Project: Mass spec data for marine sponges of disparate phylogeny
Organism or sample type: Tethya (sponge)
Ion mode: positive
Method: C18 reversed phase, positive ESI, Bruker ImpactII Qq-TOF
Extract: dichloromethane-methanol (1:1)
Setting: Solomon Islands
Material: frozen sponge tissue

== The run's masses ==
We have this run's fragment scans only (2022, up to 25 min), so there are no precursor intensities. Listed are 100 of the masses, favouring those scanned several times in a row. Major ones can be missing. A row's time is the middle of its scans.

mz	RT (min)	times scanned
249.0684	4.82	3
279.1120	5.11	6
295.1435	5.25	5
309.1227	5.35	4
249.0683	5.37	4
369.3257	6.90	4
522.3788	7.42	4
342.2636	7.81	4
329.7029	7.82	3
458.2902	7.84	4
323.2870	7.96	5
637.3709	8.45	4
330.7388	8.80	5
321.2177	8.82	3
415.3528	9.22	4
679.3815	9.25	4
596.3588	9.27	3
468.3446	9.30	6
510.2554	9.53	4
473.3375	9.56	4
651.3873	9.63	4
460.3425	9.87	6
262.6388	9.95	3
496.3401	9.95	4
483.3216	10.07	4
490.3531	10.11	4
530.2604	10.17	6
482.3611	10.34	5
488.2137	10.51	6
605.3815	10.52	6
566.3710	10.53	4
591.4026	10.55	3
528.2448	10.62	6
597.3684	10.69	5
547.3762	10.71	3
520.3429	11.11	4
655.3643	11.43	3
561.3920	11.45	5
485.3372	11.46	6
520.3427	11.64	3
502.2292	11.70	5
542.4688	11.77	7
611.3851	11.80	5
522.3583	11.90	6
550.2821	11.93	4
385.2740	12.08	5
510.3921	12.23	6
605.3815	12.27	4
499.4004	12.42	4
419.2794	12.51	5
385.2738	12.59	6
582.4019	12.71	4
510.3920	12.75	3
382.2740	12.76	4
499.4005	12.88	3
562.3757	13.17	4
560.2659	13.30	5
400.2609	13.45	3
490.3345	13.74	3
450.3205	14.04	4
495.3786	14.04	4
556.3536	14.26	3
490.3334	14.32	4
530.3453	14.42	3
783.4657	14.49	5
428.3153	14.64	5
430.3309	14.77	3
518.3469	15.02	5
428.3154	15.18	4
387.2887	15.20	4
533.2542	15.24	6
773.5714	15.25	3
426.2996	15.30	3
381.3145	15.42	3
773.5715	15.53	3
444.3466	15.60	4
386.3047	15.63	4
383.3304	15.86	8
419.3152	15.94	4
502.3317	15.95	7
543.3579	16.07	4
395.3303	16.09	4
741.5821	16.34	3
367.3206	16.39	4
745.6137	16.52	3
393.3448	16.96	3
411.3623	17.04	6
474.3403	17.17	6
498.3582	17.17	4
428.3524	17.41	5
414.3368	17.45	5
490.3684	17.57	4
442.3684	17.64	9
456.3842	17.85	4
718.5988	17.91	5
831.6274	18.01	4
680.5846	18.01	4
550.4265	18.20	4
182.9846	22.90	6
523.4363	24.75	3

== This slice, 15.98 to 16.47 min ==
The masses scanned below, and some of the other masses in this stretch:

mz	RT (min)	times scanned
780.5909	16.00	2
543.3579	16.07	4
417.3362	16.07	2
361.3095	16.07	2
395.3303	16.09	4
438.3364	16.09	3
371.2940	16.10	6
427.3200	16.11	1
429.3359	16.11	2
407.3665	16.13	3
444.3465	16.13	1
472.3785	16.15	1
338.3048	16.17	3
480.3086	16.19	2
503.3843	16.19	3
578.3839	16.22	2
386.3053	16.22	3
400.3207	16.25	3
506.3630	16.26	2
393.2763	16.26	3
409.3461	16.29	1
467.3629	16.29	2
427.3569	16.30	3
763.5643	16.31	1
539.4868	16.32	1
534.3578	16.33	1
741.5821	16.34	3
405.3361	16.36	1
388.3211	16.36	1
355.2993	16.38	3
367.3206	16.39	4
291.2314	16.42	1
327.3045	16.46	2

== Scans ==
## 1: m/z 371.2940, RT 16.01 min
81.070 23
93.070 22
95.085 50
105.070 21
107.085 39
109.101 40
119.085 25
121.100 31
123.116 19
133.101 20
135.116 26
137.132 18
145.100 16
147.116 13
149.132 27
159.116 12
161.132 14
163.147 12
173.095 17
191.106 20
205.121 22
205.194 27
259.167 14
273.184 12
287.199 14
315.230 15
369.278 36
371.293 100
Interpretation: Composition C25H39O2+; not identified further. Likely class: Prenol lipids.
Peak assignments:
81.070: C6H9+
93.070: C7H9+
95.085: C7H11+
105.070: C8H9+
107.085: C8H11+
109.101: C8H13+
119.085: C9H11+
145.100: C11H13+
147.116: C11H15+
149.132: C11H17+
159.116: C12H15+
161.132: C12H17+
163.147: C12H19+
173.095: C12H13O+ (loss of C13H26O)
191.106: C12H15O2+ (loss of C13H24)
205.121: C13H17O2+ (loss of C12H22)
205.194: C15H25+ (loss of C10H14O2)
259.167: C17H23O2+ (loss of C8H16)
273.184: C18H25O2+ (loss of C7H14)
287.199: C19H27O2+ (loss of C6H12)
315.230: C21H31O2+ (loss of C4H8)
371.293: precursor

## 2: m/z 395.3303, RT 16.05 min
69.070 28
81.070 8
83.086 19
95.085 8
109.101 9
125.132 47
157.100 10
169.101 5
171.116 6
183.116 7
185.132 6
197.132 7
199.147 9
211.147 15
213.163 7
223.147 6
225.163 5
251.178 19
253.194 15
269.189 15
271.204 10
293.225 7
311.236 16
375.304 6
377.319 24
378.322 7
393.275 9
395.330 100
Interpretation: Composition C28H43O+; not identified further.
Peak assignments:
69.070: C5H9+
81.070: C6H9+
83.086: C6H11+
95.085: C7H11+
109.101: C8H13+
125.132: C9H17+
157.100: C12H13+
169.101: C13H13+
171.116: C13H15+
183.116: C14H15+
185.132: C14H17+
197.132: C15H17+ (loss of C13H26O)
199.147: C15H19+ (loss of C13H24O)
211.147: C16H19+ (loss of C12H24O)
213.163: C16H21+ (loss of C12H22O)
223.147: C17H19+ (loss of C11H24O)
225.163: C17H21+ (loss of C11H22O)
251.178: C19H23+ (loss of C9H20O)
253.194: C19H25+ (loss of C9H18O)
269.189: C19H25O+ (loss of C9H18)
271.204: C19H27O+ (loss of C9H16)
293.225: C22H29+ (loss of C6H14O)
311.236: C22H31O+ (loss of C6H12)
377.319: C28H41+ (loss of H2O)
395.330: precursor

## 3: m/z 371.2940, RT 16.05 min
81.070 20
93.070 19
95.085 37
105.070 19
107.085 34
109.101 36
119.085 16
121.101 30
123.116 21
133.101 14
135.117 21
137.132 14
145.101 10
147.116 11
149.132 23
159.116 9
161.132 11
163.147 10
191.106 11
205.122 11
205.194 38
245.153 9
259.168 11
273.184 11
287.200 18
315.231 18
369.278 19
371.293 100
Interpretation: Composition C25H39O2+; not identified further.
Peak assignments:
81.070: C6H9+
93.070: C7H9+
95.085: C7H11+
105.070: C8H9+
107.085: C8H11+
109.101: C8H13+
119.085: C9H11+
145.101: C11H13+
147.116: C11H15+
149.132: C11H17+
159.116: C12H15+
161.132: C12H17+
163.147: C12H19+
191.106: C12H15O2+ (loss of C13H24)
205.122: C13H17O2+ (loss of C12H22)
205.194: C15H25+ (loss of C10H14O2)
245.153: C16H21O2+ (loss of C9H18)
259.168: C17H23O2+ (loss of C8H16)
273.184: C18H25O2+ (loss of C7H14)
287.200: C19H27O2+ (loss of C6H12)
315.231: C21H31O2+ (loss of C4H8)
371.293: precursor

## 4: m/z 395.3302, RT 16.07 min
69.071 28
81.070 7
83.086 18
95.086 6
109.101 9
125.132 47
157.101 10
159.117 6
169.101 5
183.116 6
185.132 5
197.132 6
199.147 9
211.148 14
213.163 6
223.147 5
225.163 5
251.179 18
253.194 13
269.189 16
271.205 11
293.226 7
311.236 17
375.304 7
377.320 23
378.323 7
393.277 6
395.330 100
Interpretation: Ion C28H43O+, likely [M+H]+ of C28H42O; structure open.
Structure candidates, most likely first:
CC(C)C(C)C=CC(C)C1CC=C2C3=C(CCC21C)C1(C)CCC(O)CC1=CC3 as [M+H]+: 0.34
Cerevisterol, CC(C)C(C)C=CC(C)C1CCC2C3=CC(O)C4(O)CC(O)CCC4(C)C3CCC21C as [M+H-2H2O]+: 0.14
something else: 0.52
Peak assignments:
69.071: C5H9+
81.070: C6H9+
83.086: C6H11+
95.086: C7H11+
109.101: C8H13+
125.132: C9H17+
157.101: C12H13+
159.117: C12H15+
169.101: C13H13+
183.116: C14H15+
185.132: C14H17+
197.132: C15H17+ (loss of C13H26O)
199.147: C15H19+ (loss of C13H24O)
211.148: C16H19+ (loss of C12H24O)
213.163: C16H21+ (loss of C12H22O)
223.147: C17H19+ (loss of C11H24O)
225.163: C17H21+ (loss of C11H22O)
251.179: C19H23+ (loss of C9H20O)
253.194: C19H25+ (loss of C9H18O)
269.189: C19H25O+ (loss of C9H18)
271.205: C19H27O+ (loss of C9H16)
293.226: C22H29+ (loss of C6H14O)
311.236: C22H31O+ (loss of C6H12)
377.320: C28H41+ (loss of H2O)
395.330: precursor

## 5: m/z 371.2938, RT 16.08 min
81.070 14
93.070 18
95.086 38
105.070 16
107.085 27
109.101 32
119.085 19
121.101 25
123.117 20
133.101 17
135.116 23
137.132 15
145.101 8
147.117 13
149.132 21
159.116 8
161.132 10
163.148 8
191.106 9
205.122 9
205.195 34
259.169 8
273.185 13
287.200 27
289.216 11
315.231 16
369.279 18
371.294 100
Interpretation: Composition C25H39O2+; not identified further. Likely class: Prenol lipids.
Peak assignments:
81.070: C6H9+
93.070: C7H9+
95.086: C7H11+
105.070: C8H9+
107.085: C8H11+
109.101: C8H13+
119.085: C9H11+
145.101: C11H13+
147.117: C11H15+
149.132: C11H17+
159.116: C12H15+
161.132: C12H17+
163.148: C12H19+
191.106: C12H15O2+ (loss of C13H24)
205.122: C13H17O2+ (loss of C12H22)
205.195: C15H25+ (loss of C10H14O2)
259.169: C17H23O2+ (loss of C8H16)
273.185: C18H25O2+ (loss of C7H14)
287.200: C19H27O2+ (loss of C6H12)
289.216: C19H29O2+ (loss of C6H10)
315.231: C21H31O2+ (loss of C4H8)
371.294: precursor

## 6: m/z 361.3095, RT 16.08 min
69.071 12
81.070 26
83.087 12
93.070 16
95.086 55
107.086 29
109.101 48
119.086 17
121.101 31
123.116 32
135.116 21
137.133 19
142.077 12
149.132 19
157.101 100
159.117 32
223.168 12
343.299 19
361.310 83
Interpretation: Composition C24H41O2+; not identified further.
Structure candidates for C24H40O2 [M+H]+, most likely first:
5beta-Cholanic acid, CC(CCC(=O)O)C1CCC2C3CCC4CCCCC4(C)C3CCC12C: 0.13
CCC1(C)CCC2C(C)(C)C(C)CCC2(C)C1CC(C)C1=CCOC1=O: 0.04
2,6,10,14,18-pentamethylnonadeca-5,9,13,17-tetraenoic acid, CC(C)=CCCC(C)=CCCC(C)=CCCC(C)=CCCC(C)C(=O)O: 0.03
something else: 0.80
Peak assignments:
81.070: C6H9+
93.070: C7H9+
95.086: C7H11+
107.086: C8H11+
109.101: C8H13+
119.086: C9H11+
149.132: C11H17+
157.101: C12H13+
159.117: C12H15+
223.168: C14H23O2+ (loss of C10H18)
343.299: C24H39O+ (loss of H2O)
361.310: precursor

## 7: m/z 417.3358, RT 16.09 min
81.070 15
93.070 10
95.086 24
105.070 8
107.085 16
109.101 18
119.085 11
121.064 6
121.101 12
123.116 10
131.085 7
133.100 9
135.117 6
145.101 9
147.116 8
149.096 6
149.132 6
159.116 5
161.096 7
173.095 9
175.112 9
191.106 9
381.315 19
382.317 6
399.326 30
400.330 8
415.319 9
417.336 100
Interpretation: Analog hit: cholestan-6-oxo-3,5-diol (LMST01010126) | CC(C)CCCC(C)C1CCC2C3CC(=O)C4(O)CC(O)CCC4(C)C3CCC12C | [M+H-H2O]+ | delta +15.9949 | +O. That gives C27H45O3+. Treat the relationship as a lead only.
Peak assignments:
81.070: C6H9+
93.070: C7H9+
95.086: C7H11+
105.070: C8H9+
107.085: C8H11+
109.101: C8H13+
119.085: C9H11+
121.064: C8H9O+
131.085: C10H11+
145.101: C11H13+
147.116: C11H15+
149.096: C10H13O+
149.132: C11H17+
159.116: C12H15+
161.096: C11H13O+
173.095: C12H13O+
175.112: C12H15O+
191.106: C12H15O2+
381.315: C27H41O+ (loss of 2 H2O)
399.326: C27H43O2+ (loss of H2O)
417.336: precursor

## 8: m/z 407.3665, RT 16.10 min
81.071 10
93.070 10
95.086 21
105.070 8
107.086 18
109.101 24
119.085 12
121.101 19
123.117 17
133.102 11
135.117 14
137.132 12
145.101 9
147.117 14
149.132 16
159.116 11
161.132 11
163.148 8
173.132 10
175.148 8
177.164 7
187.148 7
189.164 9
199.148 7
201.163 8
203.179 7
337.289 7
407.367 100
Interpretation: Composition C30H47+; not identified further.
Peak assignments:
81.071: C6H9+
93.070: C7H9+
95.086: C7H11+
105.070: C8H9+
107.086: C8H11+
109.101: C8H13+
119.085: C9H11+
145.101: C11H13+
147.117: C11H15+
149.132: C11H17+
159.116: C12H15+
161.132: C12H17+
163.148: C12H19+
173.132: C13H17+
175.148: C13H19+
177.164: C13H21+
187.148: C14H19+
189.164: C14H21+
199.148: C15H19+
201.163: C15H21+
203.179: C15H23+
337.289: C25H37+ (loss of C5H10)
407.367: precursor

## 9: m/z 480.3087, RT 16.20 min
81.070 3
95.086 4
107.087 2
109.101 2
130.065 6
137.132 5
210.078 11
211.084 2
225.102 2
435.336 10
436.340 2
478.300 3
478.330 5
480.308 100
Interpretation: Composition C28H43NNaO4+; not identified further. Another ion of the same compound would help confirm this.

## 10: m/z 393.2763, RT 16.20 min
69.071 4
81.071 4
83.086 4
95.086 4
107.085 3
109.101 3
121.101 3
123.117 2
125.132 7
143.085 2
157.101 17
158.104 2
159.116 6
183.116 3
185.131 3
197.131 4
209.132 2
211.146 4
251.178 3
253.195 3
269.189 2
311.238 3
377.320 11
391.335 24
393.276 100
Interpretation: By mass alone: 157.101 C12H13+, 143.085 C11H11+, 125.132 C9H17+, 109.101 C8H13+, 107.085 C8H11+, 95.086 C7H11+, 83.086 C6H11+, 81.071 C6H9+, 69.071 C5H9+.

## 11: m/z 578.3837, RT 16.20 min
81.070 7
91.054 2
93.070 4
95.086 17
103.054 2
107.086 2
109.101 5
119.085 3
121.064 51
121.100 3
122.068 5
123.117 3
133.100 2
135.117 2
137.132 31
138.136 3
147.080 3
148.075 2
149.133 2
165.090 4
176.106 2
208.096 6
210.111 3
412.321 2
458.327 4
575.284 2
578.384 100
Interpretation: Composition C31H57NNaO5S+; not identified further. Another ion of the same compound would help confirm this.
Peak assignments:
81.070: C6H9+
93.070: C7H9+
95.086: C7H11+
103.054: C8H7+
109.101: C8H13+
119.085: C9H11+
121.064: C8H9O+
147.080: C10H11O+
165.090: C10H13O2+
176.106: C11H14NO+
208.096: C11H14NO3+
578.384: precursor

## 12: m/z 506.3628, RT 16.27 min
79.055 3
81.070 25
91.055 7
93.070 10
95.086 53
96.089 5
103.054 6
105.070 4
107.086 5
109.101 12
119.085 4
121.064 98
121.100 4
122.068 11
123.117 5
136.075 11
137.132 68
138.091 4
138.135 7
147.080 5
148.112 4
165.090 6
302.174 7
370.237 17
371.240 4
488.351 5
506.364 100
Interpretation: Ion C33H48NO3+, likely [M+H]+ of C33H47NO3; structure open.
Peak assignments:
81.070: C6H9+
91.055: C7H7+
93.070: C7H9+
95.086: C7H11+
103.054: C8H7+
105.070: C8H9+
107.086: C8H11+
109.101: C8H13+
119.085: C9H11+
121.064: C8H9O+
136.075: C8H10NO+
147.080: C10H11O+
165.090: C10H13O2+
302.174: C18H24NO3+
370.237: C23H32NO3+ (loss of C10H16)
488.351: C33H46NO2+ (loss of H2O)
506.364: precursor

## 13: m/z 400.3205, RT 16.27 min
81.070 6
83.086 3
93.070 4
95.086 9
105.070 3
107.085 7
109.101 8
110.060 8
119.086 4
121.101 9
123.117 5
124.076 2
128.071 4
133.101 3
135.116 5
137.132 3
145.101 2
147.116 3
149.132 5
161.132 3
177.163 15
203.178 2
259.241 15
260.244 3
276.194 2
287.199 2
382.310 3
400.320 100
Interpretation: Composition C26H42NO2+; not identified further. Likely class: Prenol lipids.
Peak assignments:
81.070: C6H9+
83.086: C6H11+
93.070: C7H9+
95.086: C7H11+
105.070: C8H9+
107.085: C8H11+
109.101: C8H13+
110.060: C6H8NO+
119.086: C9H11+
124.076: C7H10NO+
128.071: C6H10NO2+
145.101: C11H13+
147.116: C11H15+
149.132: C11H17+
161.132: C12H17+
177.163: C13H21+
203.178: C15H23+ (loss of C11H19NO2)
259.241: C19H31+ (loss of C7H11NO2)
276.194: C17H26NO2+ (loss of C9H16)
287.199: C19H27O2+ (loss of C7H15N)
382.310: C26H40NO+ (loss of H2O)
400.320: precursor

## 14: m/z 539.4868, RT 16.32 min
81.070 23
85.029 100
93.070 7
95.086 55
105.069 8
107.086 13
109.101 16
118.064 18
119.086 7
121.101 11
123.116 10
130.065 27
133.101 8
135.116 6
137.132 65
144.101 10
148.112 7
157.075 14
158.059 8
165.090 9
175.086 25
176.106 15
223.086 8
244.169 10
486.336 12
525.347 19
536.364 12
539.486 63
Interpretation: By mass alone: 148.112 C10H14N+, 130.065 C9H8N+, 119.086 C9H11+, 109.101 C8H13+, 107.086 C8H11+, 105.069 C8H9+, 95.086 C7H11+, 93.070 C7H9+, 85.029 C4H5O2+, 81.070 C6H9+.

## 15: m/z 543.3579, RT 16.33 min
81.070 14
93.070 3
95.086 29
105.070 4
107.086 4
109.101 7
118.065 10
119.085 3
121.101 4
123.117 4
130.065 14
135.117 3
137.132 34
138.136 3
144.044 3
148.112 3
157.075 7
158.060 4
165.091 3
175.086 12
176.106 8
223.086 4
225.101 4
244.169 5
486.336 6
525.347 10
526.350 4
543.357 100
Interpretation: Precursor loses H2O to 525.347. Ranked ion formulas (unconfirmed): C35H47N2O3+, score 0.57. If right, neutral C35H46N2O3, [M+H]+. If C35H47N2O3+: fragment formulas: 525.347 C35H45N2O2+, 486.336 C33H44NO2+, 244.169 C16H22NO+, 225.101 C14H13N2O+, 223.086 C14H11N2O+, 176.106 C11H14NO+, 175.086 C10H11N2O+, 165.091 C10H13O2+, 158.060 C10H8NO+, 157.075 C10H9N2+, 148.112 C10H14N+, 144.044 C9H6NO+, 130.065 C9H8N+, 119.085 C9H11+, 118.065 C8H8N+, 109.101 C8H13+, 107.086 C8H11+, 105.070 C8H9+, 95.086 C7H11+, 93.070 C7H9+, 81.070 C6H9+.

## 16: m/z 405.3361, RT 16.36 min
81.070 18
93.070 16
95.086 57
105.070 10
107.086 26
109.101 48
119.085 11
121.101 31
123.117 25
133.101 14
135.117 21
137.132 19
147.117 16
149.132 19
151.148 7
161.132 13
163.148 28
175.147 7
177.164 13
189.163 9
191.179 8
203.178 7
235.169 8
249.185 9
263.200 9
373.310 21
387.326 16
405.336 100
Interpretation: Composition C26H45O3+; not identified further.
Peak assignments:
81.070: C6H9+
93.070: C7H9+
95.086: C7H11+
105.070: C8H9+
107.086: C8H11+
109.101: C8H13+
119.085: C9H11+
147.117: C11H15+
149.132: C11H17+
151.148: C11H19+
161.132: C12H17+
163.148: C12H19+
175.147: C13H19+
177.164: C13H21+
189.163: C14H21+
191.179: C14H23+
203.178: C15H23+
235.169: C15H23O2+ (loss of C11H22O)
249.185: C16H25O2+ (loss of C10H20O)
263.200: C17H27O2+ (loss of C9H18O)
373.310: C25H41O2+ (loss of CH4O)
387.326: C26H43O2+ (loss of H2O)

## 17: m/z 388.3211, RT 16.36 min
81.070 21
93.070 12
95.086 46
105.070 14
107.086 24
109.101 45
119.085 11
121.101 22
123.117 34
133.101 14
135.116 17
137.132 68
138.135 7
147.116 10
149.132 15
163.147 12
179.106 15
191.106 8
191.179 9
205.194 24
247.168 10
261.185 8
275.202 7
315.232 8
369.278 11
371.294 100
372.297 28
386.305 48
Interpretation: Ion C25H42NO2+, likely [M+NH4]+ of C25H38O2; structure open. Likely class: Prenol lipids.
Peak assignments:
81.070: C6H9+
93.070: C7H9+
95.086: C7H11+
105.070: C8H9+
107.086: C8H11+
109.101: C8H13+
119.085: C9H11+
147.116: C11H15+
149.132: C11H17+
163.147: C12H19+
179.106: C11H15O2+
191.106: C12H15O2+ (loss of C13H27N)
191.179: C14H23+ (loss of C11H19NO2)
205.194: C15H25+ (loss of C10H17NO2)
247.168: C16H23O2+ (loss of C9H19N)
261.185: C17H25O2+ (loss of C8H17N)
275.202: C18H27O2+ (loss of C7H15N)
315.232: C21H31O2+ (loss of C4H11N)
371.294: C25H39O2+ (loss of NH3)

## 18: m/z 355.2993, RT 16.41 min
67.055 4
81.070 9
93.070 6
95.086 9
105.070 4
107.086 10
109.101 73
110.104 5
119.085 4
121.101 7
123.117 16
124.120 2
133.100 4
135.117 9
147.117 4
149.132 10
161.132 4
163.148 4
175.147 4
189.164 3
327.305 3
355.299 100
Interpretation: Best ion formula, uncertain: C25H39O+.
Peak assignments:
67.055: C5H7+
81.070: C6H9+
93.070: C7H9+
95.086: C7H11+
105.070: C8H9+
107.086: C8H11+
109.101: C8H13+
119.085: C9H11+
147.117: C11H15+
149.132: C11H17+
161.132: C12H17+ (loss of C13H22O)
163.148: C12H19+ (loss of C13H20O)
175.147: C13H19+ (loss of C12H20O)
189.164: C14H21+ (loss of C11H18O)
327.305: C24H39+ (loss of CO)
355.299: precursor

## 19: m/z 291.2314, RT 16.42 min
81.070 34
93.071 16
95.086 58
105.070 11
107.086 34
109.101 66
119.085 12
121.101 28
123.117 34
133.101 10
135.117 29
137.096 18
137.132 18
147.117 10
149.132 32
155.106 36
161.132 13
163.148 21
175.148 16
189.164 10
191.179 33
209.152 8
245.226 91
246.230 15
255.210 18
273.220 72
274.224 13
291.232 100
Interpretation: Composition C19H31O2+; not identified further.
Peak assignments:
81.070: C6H9+
93.071: C7H9+ (loss of C12H22O2)
95.086: C7H11+ (loss of C12H20O2)
105.070: C8H9+ (loss of C11H22O2)
107.086: C8H11+ (loss of C11H20O2)
109.101: C8H13+ (loss of C11H18O2)
119.085: C9H11+ (loss of C10H20O2)
137.096: C9H13O+ (loss of C10H18O)
147.117: C11H15+ (loss of C8H16O2)
149.132: C11H17+ (loss of C8H14O2)
155.106: C9H15O2+ (loss of C10H16)
161.132: C12H17+ (loss of C7H14O2)
163.148: C12H19+ (loss of C7H12O2)
175.148: C13H19+ (loss of C6H12O2)
189.164: C14H21+ (loss of C5H10O2)
191.179: C14H23+ (loss of C5H8O2)
209.152: C13H21O2+ (loss of C6H10)
245.226: C18H29+ (loss of CH2O2)
255.210: C19H27+ (loss of 2 H2O)
273.220: C19H29O+ (loss of H2O)
291.232: precursor

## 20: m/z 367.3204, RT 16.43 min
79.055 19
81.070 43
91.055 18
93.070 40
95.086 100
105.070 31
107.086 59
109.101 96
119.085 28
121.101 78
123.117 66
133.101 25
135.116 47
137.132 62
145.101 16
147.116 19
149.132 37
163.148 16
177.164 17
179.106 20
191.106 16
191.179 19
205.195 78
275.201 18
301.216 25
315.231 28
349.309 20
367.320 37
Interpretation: Composition C23H43O3+; not identified further.
Peak assignments:
79.055: C6H7+
81.070: C6H9+
91.055: C7H7+
93.070: C7H9+
95.086: C7H11+
105.070: C8H9+
107.086: C8H11+
109.101: C8H13+
119.085: C9H11+
145.101: C11H13+
147.116: C11H15+
149.132: C11H17+
163.148: C12H19+
177.164: C13H21+ (loss of C10H22O3)
179.106: C11H15O2+
191.179: C14H23+ (loss of C9H20O3)
205.195: C15H25+ (loss of C8H18O3)
349.309: C23H41O2+ (loss of H2O)
367.320: precursor

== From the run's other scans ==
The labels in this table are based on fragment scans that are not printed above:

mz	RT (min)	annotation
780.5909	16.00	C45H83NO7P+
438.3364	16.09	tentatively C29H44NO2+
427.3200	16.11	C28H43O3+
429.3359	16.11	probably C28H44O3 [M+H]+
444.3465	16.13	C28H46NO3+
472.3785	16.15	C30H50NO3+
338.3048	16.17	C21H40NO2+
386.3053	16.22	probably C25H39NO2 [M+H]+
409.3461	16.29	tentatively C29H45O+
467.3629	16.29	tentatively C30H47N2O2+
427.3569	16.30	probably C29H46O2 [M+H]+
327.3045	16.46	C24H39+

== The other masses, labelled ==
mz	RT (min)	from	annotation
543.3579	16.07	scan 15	not assigned
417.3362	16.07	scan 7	C27H45O3+
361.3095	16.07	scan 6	C24H41O2+
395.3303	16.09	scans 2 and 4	probably C28H42O [M+H]+
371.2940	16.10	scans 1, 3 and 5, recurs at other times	C25H39O2+ (perhaps background, or a peak's tail)
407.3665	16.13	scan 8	C30H47+
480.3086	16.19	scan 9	probably C28H43NNaO4+
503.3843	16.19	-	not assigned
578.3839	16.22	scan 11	probably C31H57NNaO5S+
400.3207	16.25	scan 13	C26H42NO2+
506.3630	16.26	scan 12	probably C33H47NO3 [M+H]+
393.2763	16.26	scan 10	not assigned
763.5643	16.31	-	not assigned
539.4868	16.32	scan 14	not assigned
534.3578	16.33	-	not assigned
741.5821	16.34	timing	probably [2M+H]+ of the molecule that gives 388.3211 (C25H38O2)
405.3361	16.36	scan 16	C26H45O3+
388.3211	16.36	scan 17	probably C25H38O2 [M+NH4]+
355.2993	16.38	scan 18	tentatively C25H39O+
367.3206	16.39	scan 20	C23H43O3+
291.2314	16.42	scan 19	C19H31O2+

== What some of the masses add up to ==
- At 16.36 min, 2 masses probably come from one molecule, C25H38O2: 388.3211 [M+NH4]+ and 741.5821 [2M+H]+.